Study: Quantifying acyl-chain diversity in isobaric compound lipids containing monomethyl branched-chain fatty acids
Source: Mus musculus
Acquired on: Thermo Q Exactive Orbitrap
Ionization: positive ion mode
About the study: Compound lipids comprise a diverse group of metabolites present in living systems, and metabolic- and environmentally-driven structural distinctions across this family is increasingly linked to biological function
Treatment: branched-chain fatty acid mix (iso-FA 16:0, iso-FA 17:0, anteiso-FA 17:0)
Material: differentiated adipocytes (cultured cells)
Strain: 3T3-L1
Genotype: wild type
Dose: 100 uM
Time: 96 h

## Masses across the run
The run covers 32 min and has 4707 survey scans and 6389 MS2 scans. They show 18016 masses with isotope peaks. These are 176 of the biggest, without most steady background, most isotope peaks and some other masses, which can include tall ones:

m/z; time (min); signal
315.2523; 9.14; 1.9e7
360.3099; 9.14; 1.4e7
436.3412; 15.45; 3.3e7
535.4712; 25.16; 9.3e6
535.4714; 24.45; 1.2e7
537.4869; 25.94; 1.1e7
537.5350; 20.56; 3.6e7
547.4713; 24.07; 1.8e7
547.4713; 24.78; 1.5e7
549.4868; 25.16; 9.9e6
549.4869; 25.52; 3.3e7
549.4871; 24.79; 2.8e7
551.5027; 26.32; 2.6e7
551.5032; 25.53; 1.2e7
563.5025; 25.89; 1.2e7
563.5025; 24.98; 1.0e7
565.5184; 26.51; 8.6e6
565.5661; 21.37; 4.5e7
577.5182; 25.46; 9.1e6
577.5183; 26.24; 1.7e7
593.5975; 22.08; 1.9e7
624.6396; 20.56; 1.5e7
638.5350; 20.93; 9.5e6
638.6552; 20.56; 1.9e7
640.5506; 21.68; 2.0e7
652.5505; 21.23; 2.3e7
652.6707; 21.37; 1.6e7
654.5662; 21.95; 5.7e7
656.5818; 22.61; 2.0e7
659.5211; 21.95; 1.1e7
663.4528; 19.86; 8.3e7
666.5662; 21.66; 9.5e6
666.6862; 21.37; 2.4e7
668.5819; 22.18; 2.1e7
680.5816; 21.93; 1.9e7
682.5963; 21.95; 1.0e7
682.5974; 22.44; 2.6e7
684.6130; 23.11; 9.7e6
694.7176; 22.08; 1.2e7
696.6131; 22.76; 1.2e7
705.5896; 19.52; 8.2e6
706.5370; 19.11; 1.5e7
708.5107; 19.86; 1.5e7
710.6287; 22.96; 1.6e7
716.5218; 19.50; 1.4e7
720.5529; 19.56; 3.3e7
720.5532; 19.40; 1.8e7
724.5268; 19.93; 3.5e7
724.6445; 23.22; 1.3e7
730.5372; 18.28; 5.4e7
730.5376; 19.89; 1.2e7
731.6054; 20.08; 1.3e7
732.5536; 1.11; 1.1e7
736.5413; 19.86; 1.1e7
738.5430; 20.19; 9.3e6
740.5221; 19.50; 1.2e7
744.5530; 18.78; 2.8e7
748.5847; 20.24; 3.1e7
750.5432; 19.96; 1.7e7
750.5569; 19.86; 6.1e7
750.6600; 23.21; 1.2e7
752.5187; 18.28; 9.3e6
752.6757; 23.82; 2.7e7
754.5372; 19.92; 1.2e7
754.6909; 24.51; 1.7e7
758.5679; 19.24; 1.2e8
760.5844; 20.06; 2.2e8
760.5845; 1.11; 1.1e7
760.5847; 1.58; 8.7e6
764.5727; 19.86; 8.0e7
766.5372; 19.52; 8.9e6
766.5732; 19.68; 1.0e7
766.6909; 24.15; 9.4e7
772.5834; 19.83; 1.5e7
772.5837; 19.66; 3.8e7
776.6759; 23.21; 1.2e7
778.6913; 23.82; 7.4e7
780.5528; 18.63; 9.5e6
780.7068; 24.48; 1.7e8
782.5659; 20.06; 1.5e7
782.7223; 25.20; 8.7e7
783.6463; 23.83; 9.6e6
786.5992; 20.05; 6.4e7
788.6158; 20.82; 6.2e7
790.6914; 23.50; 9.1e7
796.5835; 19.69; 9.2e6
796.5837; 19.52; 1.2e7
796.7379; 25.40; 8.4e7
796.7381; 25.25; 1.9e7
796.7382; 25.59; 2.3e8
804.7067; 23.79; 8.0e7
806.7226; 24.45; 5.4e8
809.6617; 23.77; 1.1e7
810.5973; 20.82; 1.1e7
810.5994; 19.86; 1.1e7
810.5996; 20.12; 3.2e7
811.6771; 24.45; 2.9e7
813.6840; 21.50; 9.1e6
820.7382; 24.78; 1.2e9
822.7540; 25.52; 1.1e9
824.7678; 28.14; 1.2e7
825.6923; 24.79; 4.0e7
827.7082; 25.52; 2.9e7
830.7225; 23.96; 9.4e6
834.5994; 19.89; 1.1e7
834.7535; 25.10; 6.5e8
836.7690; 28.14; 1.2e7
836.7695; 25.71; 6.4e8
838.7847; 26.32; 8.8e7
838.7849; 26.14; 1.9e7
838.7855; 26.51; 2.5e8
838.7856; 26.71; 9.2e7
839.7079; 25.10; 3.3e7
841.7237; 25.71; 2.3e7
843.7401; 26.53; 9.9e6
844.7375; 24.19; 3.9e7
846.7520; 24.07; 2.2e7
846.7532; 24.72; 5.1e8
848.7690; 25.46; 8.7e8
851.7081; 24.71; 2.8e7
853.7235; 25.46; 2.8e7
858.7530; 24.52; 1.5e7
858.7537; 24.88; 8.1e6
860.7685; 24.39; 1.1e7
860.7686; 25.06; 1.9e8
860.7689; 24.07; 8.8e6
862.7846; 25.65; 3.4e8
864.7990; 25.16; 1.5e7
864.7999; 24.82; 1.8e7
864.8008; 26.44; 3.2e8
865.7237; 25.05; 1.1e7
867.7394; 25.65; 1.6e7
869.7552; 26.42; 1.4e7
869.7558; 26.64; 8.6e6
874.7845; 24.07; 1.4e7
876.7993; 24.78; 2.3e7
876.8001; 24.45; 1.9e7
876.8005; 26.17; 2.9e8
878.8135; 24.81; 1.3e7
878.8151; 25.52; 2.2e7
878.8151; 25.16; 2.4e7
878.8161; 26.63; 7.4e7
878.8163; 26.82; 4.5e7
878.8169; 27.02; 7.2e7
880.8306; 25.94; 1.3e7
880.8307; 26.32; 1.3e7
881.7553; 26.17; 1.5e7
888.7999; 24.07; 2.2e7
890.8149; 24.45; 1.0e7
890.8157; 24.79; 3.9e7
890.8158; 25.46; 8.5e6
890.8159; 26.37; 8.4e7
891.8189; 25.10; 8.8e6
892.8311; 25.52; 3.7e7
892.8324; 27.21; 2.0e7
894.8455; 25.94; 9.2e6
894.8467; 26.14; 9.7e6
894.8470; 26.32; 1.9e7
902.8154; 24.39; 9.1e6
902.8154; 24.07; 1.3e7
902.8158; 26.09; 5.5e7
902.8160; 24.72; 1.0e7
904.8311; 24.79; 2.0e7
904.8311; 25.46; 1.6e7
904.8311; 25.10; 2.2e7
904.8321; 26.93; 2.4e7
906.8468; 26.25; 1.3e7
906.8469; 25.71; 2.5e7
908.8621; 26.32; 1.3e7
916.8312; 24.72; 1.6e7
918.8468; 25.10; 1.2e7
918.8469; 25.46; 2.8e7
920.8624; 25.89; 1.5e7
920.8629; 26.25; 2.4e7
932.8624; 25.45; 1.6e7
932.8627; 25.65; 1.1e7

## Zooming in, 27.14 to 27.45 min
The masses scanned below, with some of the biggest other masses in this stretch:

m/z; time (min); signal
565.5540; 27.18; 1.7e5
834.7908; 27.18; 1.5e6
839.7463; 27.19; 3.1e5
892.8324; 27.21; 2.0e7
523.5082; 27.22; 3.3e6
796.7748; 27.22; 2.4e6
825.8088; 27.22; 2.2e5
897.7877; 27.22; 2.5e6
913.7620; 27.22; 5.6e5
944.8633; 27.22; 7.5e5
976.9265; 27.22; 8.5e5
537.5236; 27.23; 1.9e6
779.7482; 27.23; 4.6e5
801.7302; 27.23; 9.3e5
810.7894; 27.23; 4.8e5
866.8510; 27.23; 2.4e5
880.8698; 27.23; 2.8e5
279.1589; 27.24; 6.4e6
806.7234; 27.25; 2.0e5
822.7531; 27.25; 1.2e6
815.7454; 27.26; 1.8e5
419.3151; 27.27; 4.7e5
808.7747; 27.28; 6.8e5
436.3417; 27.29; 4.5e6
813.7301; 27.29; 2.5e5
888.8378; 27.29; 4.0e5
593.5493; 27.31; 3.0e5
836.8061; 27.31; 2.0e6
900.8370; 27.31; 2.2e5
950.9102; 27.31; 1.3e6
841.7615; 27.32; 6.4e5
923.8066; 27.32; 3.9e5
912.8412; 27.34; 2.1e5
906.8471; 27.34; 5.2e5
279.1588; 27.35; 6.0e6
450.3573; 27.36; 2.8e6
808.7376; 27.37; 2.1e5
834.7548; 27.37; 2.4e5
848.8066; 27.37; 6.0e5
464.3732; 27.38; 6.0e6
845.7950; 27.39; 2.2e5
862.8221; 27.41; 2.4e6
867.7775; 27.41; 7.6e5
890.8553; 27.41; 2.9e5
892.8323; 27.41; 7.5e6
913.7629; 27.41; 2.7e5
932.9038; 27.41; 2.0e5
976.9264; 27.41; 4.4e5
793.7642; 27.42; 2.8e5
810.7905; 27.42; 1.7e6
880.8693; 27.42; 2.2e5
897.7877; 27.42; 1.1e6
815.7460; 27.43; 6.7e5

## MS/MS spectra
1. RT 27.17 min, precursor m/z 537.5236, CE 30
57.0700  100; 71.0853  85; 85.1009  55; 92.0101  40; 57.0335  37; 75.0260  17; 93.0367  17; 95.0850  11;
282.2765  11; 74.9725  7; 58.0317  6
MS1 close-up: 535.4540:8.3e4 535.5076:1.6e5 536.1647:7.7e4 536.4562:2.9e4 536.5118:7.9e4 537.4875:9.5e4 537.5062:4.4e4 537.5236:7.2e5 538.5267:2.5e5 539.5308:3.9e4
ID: Level 4: C35H69O3+.
Annotated peaks: m/z 57.0335 C3H5O+ | m/z 57.0700 C4H9+ | m/z 71.0853 C5H11+ | m/z 85.1009 C6H13+ | m/z 95.0850 C7H11+

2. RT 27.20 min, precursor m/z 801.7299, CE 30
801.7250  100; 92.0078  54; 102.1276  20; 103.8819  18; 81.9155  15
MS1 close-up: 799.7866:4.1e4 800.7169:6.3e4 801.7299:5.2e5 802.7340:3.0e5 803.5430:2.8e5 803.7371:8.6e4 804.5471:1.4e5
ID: Composition C50H98NaO5+; not identified further. Another ion of the same compound would help confirm this.

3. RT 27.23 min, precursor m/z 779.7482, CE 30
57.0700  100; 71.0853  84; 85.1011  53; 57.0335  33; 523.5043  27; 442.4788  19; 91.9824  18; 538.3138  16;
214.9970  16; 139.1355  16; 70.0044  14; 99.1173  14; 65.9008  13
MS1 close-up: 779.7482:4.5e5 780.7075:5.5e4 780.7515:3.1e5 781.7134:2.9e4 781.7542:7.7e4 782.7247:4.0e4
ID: Appears at about the same time as scan 2, and the two masses fit one molecule, C50H98O5, as [M+Na]+ there and [M+H]+ here. The ion is then C50H99O5+.
Annotated peaks: m/z 57.0335 C3H5O+ | m/z 57.0700 C4H9+ | m/z 71.0853 C5H11+ | m/z 85.1011 C6H13+ | m/z 99.1173 C7H15+

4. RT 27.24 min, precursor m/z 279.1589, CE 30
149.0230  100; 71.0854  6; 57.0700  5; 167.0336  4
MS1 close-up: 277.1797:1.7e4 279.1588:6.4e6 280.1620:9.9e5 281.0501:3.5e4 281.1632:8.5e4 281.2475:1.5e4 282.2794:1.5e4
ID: [M+H]+ of C16H22O4; best candidate, uncertain: MEHP, CCCCC(CC)COC(=O)c1ccccc1C(=O)O. Class: Benzene and substituted derivatives.
Annotated peaks: m/z 57.0700 C4H9+ | m/z 71.0854 C5H11+ | m/z 149.0230 C8H5O3+
Candidates for C16H22O4 [M+H]+, with the chance of each: MEHP, CCCCC(CC)COC(=O)c1ccccc1C(=O)O: 0.66 | Octyl hydrogen phthalate, CCCCCCCCOC(=O)c1ccccc1C(=O)O: 0.04 | none of these: 0.30

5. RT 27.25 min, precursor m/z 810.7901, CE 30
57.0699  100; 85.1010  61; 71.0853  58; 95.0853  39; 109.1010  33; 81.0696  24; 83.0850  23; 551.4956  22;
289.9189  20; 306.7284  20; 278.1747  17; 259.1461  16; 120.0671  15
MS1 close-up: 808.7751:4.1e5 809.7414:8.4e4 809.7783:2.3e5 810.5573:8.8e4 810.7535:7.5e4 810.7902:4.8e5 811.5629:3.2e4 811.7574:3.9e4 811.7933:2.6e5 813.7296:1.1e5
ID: Best ion formula, uncertain: C51H104NO5+.
Annotated peaks: m/z 57.0699 C4H9+ | m/z 71.0853 C5H11+ | m/z 81.0696 C6H9+ | m/z 83.0850 C6H11+ | m/z 85.1010 C6H13+ | m/z 95.0853 C7H11+ | m/z 109.1010 C8H13+

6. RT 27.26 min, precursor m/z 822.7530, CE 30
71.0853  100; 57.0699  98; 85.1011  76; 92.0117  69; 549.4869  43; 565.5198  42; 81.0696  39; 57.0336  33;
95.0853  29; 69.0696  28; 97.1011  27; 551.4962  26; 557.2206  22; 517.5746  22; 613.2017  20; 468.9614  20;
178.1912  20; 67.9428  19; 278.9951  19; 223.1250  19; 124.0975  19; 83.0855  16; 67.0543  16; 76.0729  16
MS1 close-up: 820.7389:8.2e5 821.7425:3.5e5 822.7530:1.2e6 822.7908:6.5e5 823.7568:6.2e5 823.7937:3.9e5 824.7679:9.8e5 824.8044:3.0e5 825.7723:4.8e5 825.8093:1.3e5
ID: Best ion formula, uncertain: C51H100NO6+.
Annotated peaks: m/z 57.0336 C3H5O+ | m/z 57.0699 C4H9+ | m/z 67.0543 C5H7+ | m/z 69.0696 C5H9+ | m/z 71.0853 C5H11+ | m/z 81.0696 C6H9+ | m/z 83.0855 C6H11+ | m/z 85.1011 C6H13+ | m/z 95.0853 C7H11+ | m/z 97.1011 C7H13+ | m/z 549.4869 C35H65O4+

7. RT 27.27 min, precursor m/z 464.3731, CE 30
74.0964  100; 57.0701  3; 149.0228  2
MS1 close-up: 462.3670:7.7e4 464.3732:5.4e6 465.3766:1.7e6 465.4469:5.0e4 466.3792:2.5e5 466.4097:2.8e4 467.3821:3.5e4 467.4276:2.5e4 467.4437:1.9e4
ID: Best ion formula, uncertain: C28H50NO4+.
Annotated peaks: m/z 74.0964 C4H12N+

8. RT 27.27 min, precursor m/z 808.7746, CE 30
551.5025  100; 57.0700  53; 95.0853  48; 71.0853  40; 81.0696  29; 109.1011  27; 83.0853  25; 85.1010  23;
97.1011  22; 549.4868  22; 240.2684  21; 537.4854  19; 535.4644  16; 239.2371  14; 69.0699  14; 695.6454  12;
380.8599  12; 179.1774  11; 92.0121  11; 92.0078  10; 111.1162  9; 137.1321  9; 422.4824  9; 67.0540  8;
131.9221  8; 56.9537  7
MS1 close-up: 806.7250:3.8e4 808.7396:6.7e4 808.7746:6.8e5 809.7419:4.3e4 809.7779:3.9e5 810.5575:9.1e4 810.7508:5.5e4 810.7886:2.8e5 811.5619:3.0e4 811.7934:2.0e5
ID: Best ion formula, uncertain: C51H102NO5+.
Annotated peaks: m/z 57.0700 C4H9+ | m/z 67.0540 C5H7+ | m/z 69.0699 C5H9+ | m/z 71.0853 C5H11+ | m/z 81.0696 C6H9+ | m/z 83.0853 C6H11+ | m/z 85.1010 C6H13+ | m/z 95.0853 C7H11+ | m/z 97.1011 C7H13+ | m/z 109.1011 C8H13+ | m/z 111.1162 C8H15+ | m/z 137.1321 C10H17+ | m/z 239.2371 C16H31O+ | m/z 240.2684 C16H34N+ | m/z 537.4854 C34H65O4+ | m/z 551.5025 C35H67O4+

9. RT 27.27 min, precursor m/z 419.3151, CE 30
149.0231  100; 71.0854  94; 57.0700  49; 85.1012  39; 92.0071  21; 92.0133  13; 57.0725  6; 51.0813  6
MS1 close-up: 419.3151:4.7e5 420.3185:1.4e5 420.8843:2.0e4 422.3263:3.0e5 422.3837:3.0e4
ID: Ion C26H43O4+, likely [M+H]+ of C26H42O4; structure open. Class: Benzene and substituted derivatives.
Annotated peaks: m/z 57.0700 C4H9+ | m/z 71.0854 C5H11+ | m/z 85.1012 C6H13+ | m/z 149.0231 C8H5O3+

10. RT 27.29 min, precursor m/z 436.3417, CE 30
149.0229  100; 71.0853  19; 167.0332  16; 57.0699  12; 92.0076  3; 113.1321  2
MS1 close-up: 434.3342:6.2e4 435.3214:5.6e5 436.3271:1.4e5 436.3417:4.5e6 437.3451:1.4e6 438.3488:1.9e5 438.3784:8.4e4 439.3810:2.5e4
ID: Ion C26H46NO4+, likely [M+NH4]+ of C26H42O4; structure open. Class: Benzene and substituted derivatives.
Annotated peaks: m/z 57.0699 C4H9+ | m/z 71.0853 C5H11+ | m/z 149.0229 C8H5O3+ | m/z 167.0332 C8H7O4+
Candidates for C26H42O4 [M+NH4]+, with the chance of each: Dinonyl phthalate, CCCCCCCCCOC(=O)c1ccccc1C(=O)OCCCCCCCCC: 0.11 | Octyl decyl phthalate, CCCCCCCCCCOC(=O)c1ccccc1C(=O)OCCCCCCCC: 0.05 | 1-O-heptyl 2-O-undecyl benzene-1,2-dicarboxylate, CCCCCCCCCCCOC(=O)c1ccccc1C(=O)OCCCCCCC: 0.04 | bis(2-ethylheptyl) benzene-1,2-dicarboxylate, CCCCCC(CC)COC(=O)c1ccccc1C(=O)OCC(CC)CCCCC: 0.03 | none of these: 0.77

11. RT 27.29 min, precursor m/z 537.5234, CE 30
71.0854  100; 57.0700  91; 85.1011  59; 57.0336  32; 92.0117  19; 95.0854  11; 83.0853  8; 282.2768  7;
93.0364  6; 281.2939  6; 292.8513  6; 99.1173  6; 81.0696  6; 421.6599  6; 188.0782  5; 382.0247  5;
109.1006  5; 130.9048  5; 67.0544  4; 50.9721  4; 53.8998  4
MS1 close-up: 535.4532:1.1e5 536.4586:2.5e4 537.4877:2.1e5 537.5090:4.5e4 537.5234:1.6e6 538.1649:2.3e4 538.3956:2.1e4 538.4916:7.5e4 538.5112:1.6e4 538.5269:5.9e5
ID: Best ion formula, uncertain: C35H69O3+.
Annotated peaks: m/z 57.0336 C3H5O+ | m/z 57.0700 C4H9+ | m/z 67.0544 C5H7+ | m/z 71.0854 C5H11+ | m/z 81.0696 C6H9+ | m/z 83.0853 C6H11+ | m/z 85.1011 C6H13+ | m/z 95.0854 C7H11+ | m/z 99.1173 C7H15+ | m/z 109.1006 C8H13+

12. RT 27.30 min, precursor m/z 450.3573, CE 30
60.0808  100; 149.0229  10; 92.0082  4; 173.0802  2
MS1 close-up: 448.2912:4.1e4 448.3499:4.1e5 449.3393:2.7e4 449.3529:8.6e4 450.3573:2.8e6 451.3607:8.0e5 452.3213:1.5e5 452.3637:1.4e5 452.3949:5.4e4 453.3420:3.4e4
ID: Composition C27H48NO4+; not identified further. A better scan would help confirm this.
Annotated peaks: m/z 60.0808 C3H10N+ | m/z 149.0229 C8H5O3+

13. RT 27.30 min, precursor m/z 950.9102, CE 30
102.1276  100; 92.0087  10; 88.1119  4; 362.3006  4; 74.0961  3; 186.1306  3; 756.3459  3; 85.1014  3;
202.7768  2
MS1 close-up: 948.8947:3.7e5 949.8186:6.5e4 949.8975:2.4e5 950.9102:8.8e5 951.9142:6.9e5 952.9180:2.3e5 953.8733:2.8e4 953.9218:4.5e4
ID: Best ion formula, uncertain: C60H120NO6+.

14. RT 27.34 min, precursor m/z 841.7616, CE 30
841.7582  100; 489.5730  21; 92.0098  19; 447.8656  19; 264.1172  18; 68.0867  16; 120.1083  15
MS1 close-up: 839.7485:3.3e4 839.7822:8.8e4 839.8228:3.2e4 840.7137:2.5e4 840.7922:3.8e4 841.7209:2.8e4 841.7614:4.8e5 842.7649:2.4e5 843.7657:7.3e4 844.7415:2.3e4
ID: Composition C53H102NaO5+; not identified further. Another ion of the same compound would help confirm this.

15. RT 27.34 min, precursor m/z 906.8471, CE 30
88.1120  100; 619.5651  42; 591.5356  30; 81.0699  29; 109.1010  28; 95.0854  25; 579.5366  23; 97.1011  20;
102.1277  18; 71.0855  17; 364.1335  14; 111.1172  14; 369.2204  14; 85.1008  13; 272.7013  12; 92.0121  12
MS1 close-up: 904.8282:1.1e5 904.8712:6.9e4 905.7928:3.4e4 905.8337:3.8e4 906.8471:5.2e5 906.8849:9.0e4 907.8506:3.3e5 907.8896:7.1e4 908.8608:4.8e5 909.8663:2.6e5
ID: Composition C57H112NO6+; not identified further. Class: Glycerolipids.
Annotated peaks: m/z 71.0855 C5H11+ | m/z 81.0699 C6H9+ | m/z 85.1008 C6H13+ | m/z 95.0854 C7H11+ | m/z 97.1011 C7H13+ | m/z 109.1010 C8H13+ | m/z 111.1172 C8H15+ | m/z 619.5651 C40H75O4+

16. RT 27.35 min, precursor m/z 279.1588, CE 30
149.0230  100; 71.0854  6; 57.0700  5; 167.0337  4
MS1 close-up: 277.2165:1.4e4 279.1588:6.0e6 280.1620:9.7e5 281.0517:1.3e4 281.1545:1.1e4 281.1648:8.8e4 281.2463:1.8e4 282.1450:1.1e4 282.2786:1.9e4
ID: [M+H]+ of C16H22O4; best candidate, uncertain: MEHP, CCCCC(CC)COC(=O)c1ccccc1C(=O)O. Class: Benzene and substituted derivatives.
Annotated peaks: m/z 57.0700 C4H9+ | m/z 71.0854 C5H11+ | m/z 149.0230 C8H5O3+
Candidates for C16H22O4 [M+H]+, with the chance of each: MEHP, CCCCC(CC)COC(=O)c1ccccc1C(=O)O: 0.67 | Octyl hydrogen phthalate, CCCCCCCCOC(=O)c1ccccc1C(=O)O: 0.04 | none of these: 0.29

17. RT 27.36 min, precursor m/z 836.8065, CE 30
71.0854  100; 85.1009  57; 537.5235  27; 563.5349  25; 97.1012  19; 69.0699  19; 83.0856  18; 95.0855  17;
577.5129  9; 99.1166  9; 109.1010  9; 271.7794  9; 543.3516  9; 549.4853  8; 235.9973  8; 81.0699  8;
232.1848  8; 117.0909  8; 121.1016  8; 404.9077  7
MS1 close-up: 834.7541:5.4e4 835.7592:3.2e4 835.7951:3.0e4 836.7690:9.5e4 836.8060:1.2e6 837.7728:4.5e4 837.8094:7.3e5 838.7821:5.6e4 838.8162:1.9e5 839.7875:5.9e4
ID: Ion C53H106NO5+, likely [M+NH4]+ of C53H102O5; structure open. Class: Glycerolipids.
Annotated peaks: m/z 69.0699 C5H9+ | m/z 71.0854 C5H11+ | m/z 81.0699 C6H9+ | m/z 83.0856 C6H11+ | m/z 85.1009 C6H13+ | m/z 95.0855 C7H11+ | m/z 97.1012 C7H13+ | m/z 99.1166 C7H15+ | m/z 109.1010 C8H13+ | m/z 117.0909 C6H13O2+ | m/z 121.1016 C9H13+ | m/z 537.5235 C35H69O3+

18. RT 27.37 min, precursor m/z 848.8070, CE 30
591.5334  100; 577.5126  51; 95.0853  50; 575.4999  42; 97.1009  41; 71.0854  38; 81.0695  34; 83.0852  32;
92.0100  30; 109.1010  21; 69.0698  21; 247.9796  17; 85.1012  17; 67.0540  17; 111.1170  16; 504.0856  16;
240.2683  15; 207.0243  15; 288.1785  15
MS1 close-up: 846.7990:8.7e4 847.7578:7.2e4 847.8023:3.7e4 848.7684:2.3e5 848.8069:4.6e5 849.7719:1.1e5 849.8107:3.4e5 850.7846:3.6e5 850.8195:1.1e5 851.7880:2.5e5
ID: Low-mass fragments fit 111.1170 C8H15+, 109.1010 C8H13+, 97.1009 C7H13+, 95.0853 C7H11+, 85.1012 C6H13+, 83.0852 C6H11+, 81.0695 C6H9+, 71.0854 C5H11+, 69.0698 C5H9+, 67.0540 C5H7+.

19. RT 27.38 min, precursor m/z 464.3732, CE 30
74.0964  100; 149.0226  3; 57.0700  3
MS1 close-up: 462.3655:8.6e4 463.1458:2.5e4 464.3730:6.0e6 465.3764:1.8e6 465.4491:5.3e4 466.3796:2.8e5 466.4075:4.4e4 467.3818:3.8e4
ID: Best ion formula, uncertain: C28H50NO4+.
Annotated peaks: m/z 74.0964 C4H12N+

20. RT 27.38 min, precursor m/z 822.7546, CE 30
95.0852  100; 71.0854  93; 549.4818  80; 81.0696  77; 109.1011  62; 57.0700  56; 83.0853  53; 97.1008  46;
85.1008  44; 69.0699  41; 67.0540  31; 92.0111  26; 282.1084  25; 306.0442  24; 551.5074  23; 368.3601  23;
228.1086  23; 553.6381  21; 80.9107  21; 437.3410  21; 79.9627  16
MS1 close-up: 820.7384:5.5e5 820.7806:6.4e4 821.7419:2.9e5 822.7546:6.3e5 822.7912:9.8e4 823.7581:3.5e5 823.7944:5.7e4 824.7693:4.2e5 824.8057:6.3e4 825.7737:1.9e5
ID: Best ion formula, uncertain: C51H100NO6+.
Annotated peaks: m/z 57.0700 C4H9+ | m/z 67.0540 C5H7+ | m/z 69.0699 C5H9+ | m/z 71.0854 C5H11+ | m/z 81.0696 C6H9+ | m/z 83.0853 C6H11+ | m/z 85.1008 C6H13+ | m/z 95.0852 C7H11+ | m/z 97.1008 C7H13+ | m/z 109.1011 C8H13+ | m/z 437.3410 C30H45O2+

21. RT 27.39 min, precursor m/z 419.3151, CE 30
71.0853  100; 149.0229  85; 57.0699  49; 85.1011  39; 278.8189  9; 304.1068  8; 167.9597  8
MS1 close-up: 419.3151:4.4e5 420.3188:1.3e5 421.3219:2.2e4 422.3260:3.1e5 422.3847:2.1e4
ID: Composition C26H43O4+; not identified further. Class: Benzene and substituted derivatives.
Annotated peaks: m/z 57.0699 C4H9+ | m/z 71.0853 C5H11+ | m/z 85.1011 C6H13+ | m/z 149.0229 C8H5O3+

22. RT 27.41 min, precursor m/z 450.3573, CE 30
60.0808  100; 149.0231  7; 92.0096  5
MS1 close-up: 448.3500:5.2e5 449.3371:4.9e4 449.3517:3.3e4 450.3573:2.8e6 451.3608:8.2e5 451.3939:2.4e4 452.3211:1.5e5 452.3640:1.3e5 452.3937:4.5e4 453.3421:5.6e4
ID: Composition C27H48NO4+; not identified further. A better scan would help confirm this.
Annotated peaks: m/z 60.0808 C3H10N+ | m/z 149.0231 C8H5O3+

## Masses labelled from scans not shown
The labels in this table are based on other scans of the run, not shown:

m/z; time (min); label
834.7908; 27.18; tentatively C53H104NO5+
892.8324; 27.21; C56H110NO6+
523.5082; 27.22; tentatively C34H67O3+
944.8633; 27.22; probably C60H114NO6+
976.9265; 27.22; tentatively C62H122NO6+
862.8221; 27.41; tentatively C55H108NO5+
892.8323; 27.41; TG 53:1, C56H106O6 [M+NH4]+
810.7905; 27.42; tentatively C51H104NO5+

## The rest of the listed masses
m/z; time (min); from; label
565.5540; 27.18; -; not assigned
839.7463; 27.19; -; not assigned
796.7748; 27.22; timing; probably [M+NH4]+ of the molecule that gives 779.7482 (C50H98O5)
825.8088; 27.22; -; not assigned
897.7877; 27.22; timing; probably [M+Na]+ of the molecule that gives 892.8324 (C56H106O6)
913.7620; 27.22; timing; probably [M+K]+ of the molecule that gives 892.8324 (C56H106O6)
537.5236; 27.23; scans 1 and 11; C35H69O3+
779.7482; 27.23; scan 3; probably C50H98O5 [M+H]+
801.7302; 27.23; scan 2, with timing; probably [M+Na]+ of the molecule that gives 779.7482 (C50H98O5)
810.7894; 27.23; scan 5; tentatively C51H104NO5+
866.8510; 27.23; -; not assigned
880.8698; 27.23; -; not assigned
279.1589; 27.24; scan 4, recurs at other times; tentatively MEHP, C16H22O4 [M+H]+, usually a lab contaminant (perhaps background, or a peak's tail)
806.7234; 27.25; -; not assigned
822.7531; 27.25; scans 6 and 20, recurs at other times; tentatively C51H100NO6+ (perhaps background, or a peak's tail)
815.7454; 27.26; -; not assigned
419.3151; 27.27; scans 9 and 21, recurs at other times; probably C26H42O4 [M+H]+ (perhaps background, or a peak's tail)
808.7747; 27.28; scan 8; tentatively C51H102NO5+
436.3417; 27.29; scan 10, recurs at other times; probably C26H42O4 [M+NH4]+ (perhaps background, or a peak's tail)
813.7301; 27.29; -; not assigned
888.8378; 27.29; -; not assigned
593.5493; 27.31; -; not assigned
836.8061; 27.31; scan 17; probably C53H102O5 [M+NH4]+
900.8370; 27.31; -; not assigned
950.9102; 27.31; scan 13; tentatively C60H120NO6+
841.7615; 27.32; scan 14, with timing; probably [M+Na]+ of the molecule that gives 836.8061 (C53H102O5)
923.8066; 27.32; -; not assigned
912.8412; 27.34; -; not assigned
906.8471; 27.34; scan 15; C57H112NO6+
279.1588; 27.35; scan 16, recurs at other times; tentatively MEHP, C16H22O4 [M+H]+, usually a lab contaminant (perhaps background, or a peak's tail)
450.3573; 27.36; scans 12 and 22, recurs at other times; probably C27H48NO4+ (perhaps background, or a peak's tail)
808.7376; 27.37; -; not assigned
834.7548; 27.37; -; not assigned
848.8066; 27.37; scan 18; not assigned
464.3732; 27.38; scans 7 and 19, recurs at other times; tentatively C28H50NO4+ (perhaps background, or a peak's tail)
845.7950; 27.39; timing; probably [M+H]+ of the molecule that gives 862.8221 (tentatively C55H104O5)
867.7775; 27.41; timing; probably [M+Na]+ of the molecule that gives 862.8221 (tentatively C55H104O5)
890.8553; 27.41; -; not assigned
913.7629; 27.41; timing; probably [M+K]+ of the molecule that gives 892.8323 (TG 53:1)
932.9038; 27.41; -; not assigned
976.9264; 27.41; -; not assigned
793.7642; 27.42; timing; probably [M+H]+ of the molecule that gives 810.7905 (tentatively C51H100O5)
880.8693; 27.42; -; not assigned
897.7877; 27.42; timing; probably [M+Na]+ of the molecule that gives 892.8323 (TG 53:1)
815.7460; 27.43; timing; probably [M+Na]+ of the molecule that gives 810.7905 (tentatively C51H100O5)

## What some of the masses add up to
- At 27.21 min, 3 masses probably come from one molecule, C56H106O6: 892.8324 [M+NH4]+, 897.7877 [M+Na]+ and 913.7620 [M+K]+.
- At 27.23 min, 3 masses probably come from one molecule, C50H98O5: 779.7482 [M+H]+, 801.7302 [M+Na]+ and 796.7748 [M+NH4]+.
- At 27.31 min, 2 masses probably come from one molecule, C53H102O5: 836.8061 [M+NH4]+ and 841.7615 [M+Na]+.
- At 27.41 min, 3 masses probably come from one molecule, TG 53:1 (C56H106O6): 892.8323 [M+NH4]+, 897.7877 [M+Na]+ and 913.7629 [M+K]+.
- At 27.41 min, 3 masses probably come from one molecule, C55H104O5: 862.8221 [M+NH4]+, 845.7950 [M+H]+ and 867.7775 [M+Na]+.
- At 27.42 min, 3 masses probably come from one molecule, C51H100O5: 810.7905 [M+NH4]+, 793.7642 [M+H]+ and 815.7460 [M+Na]+.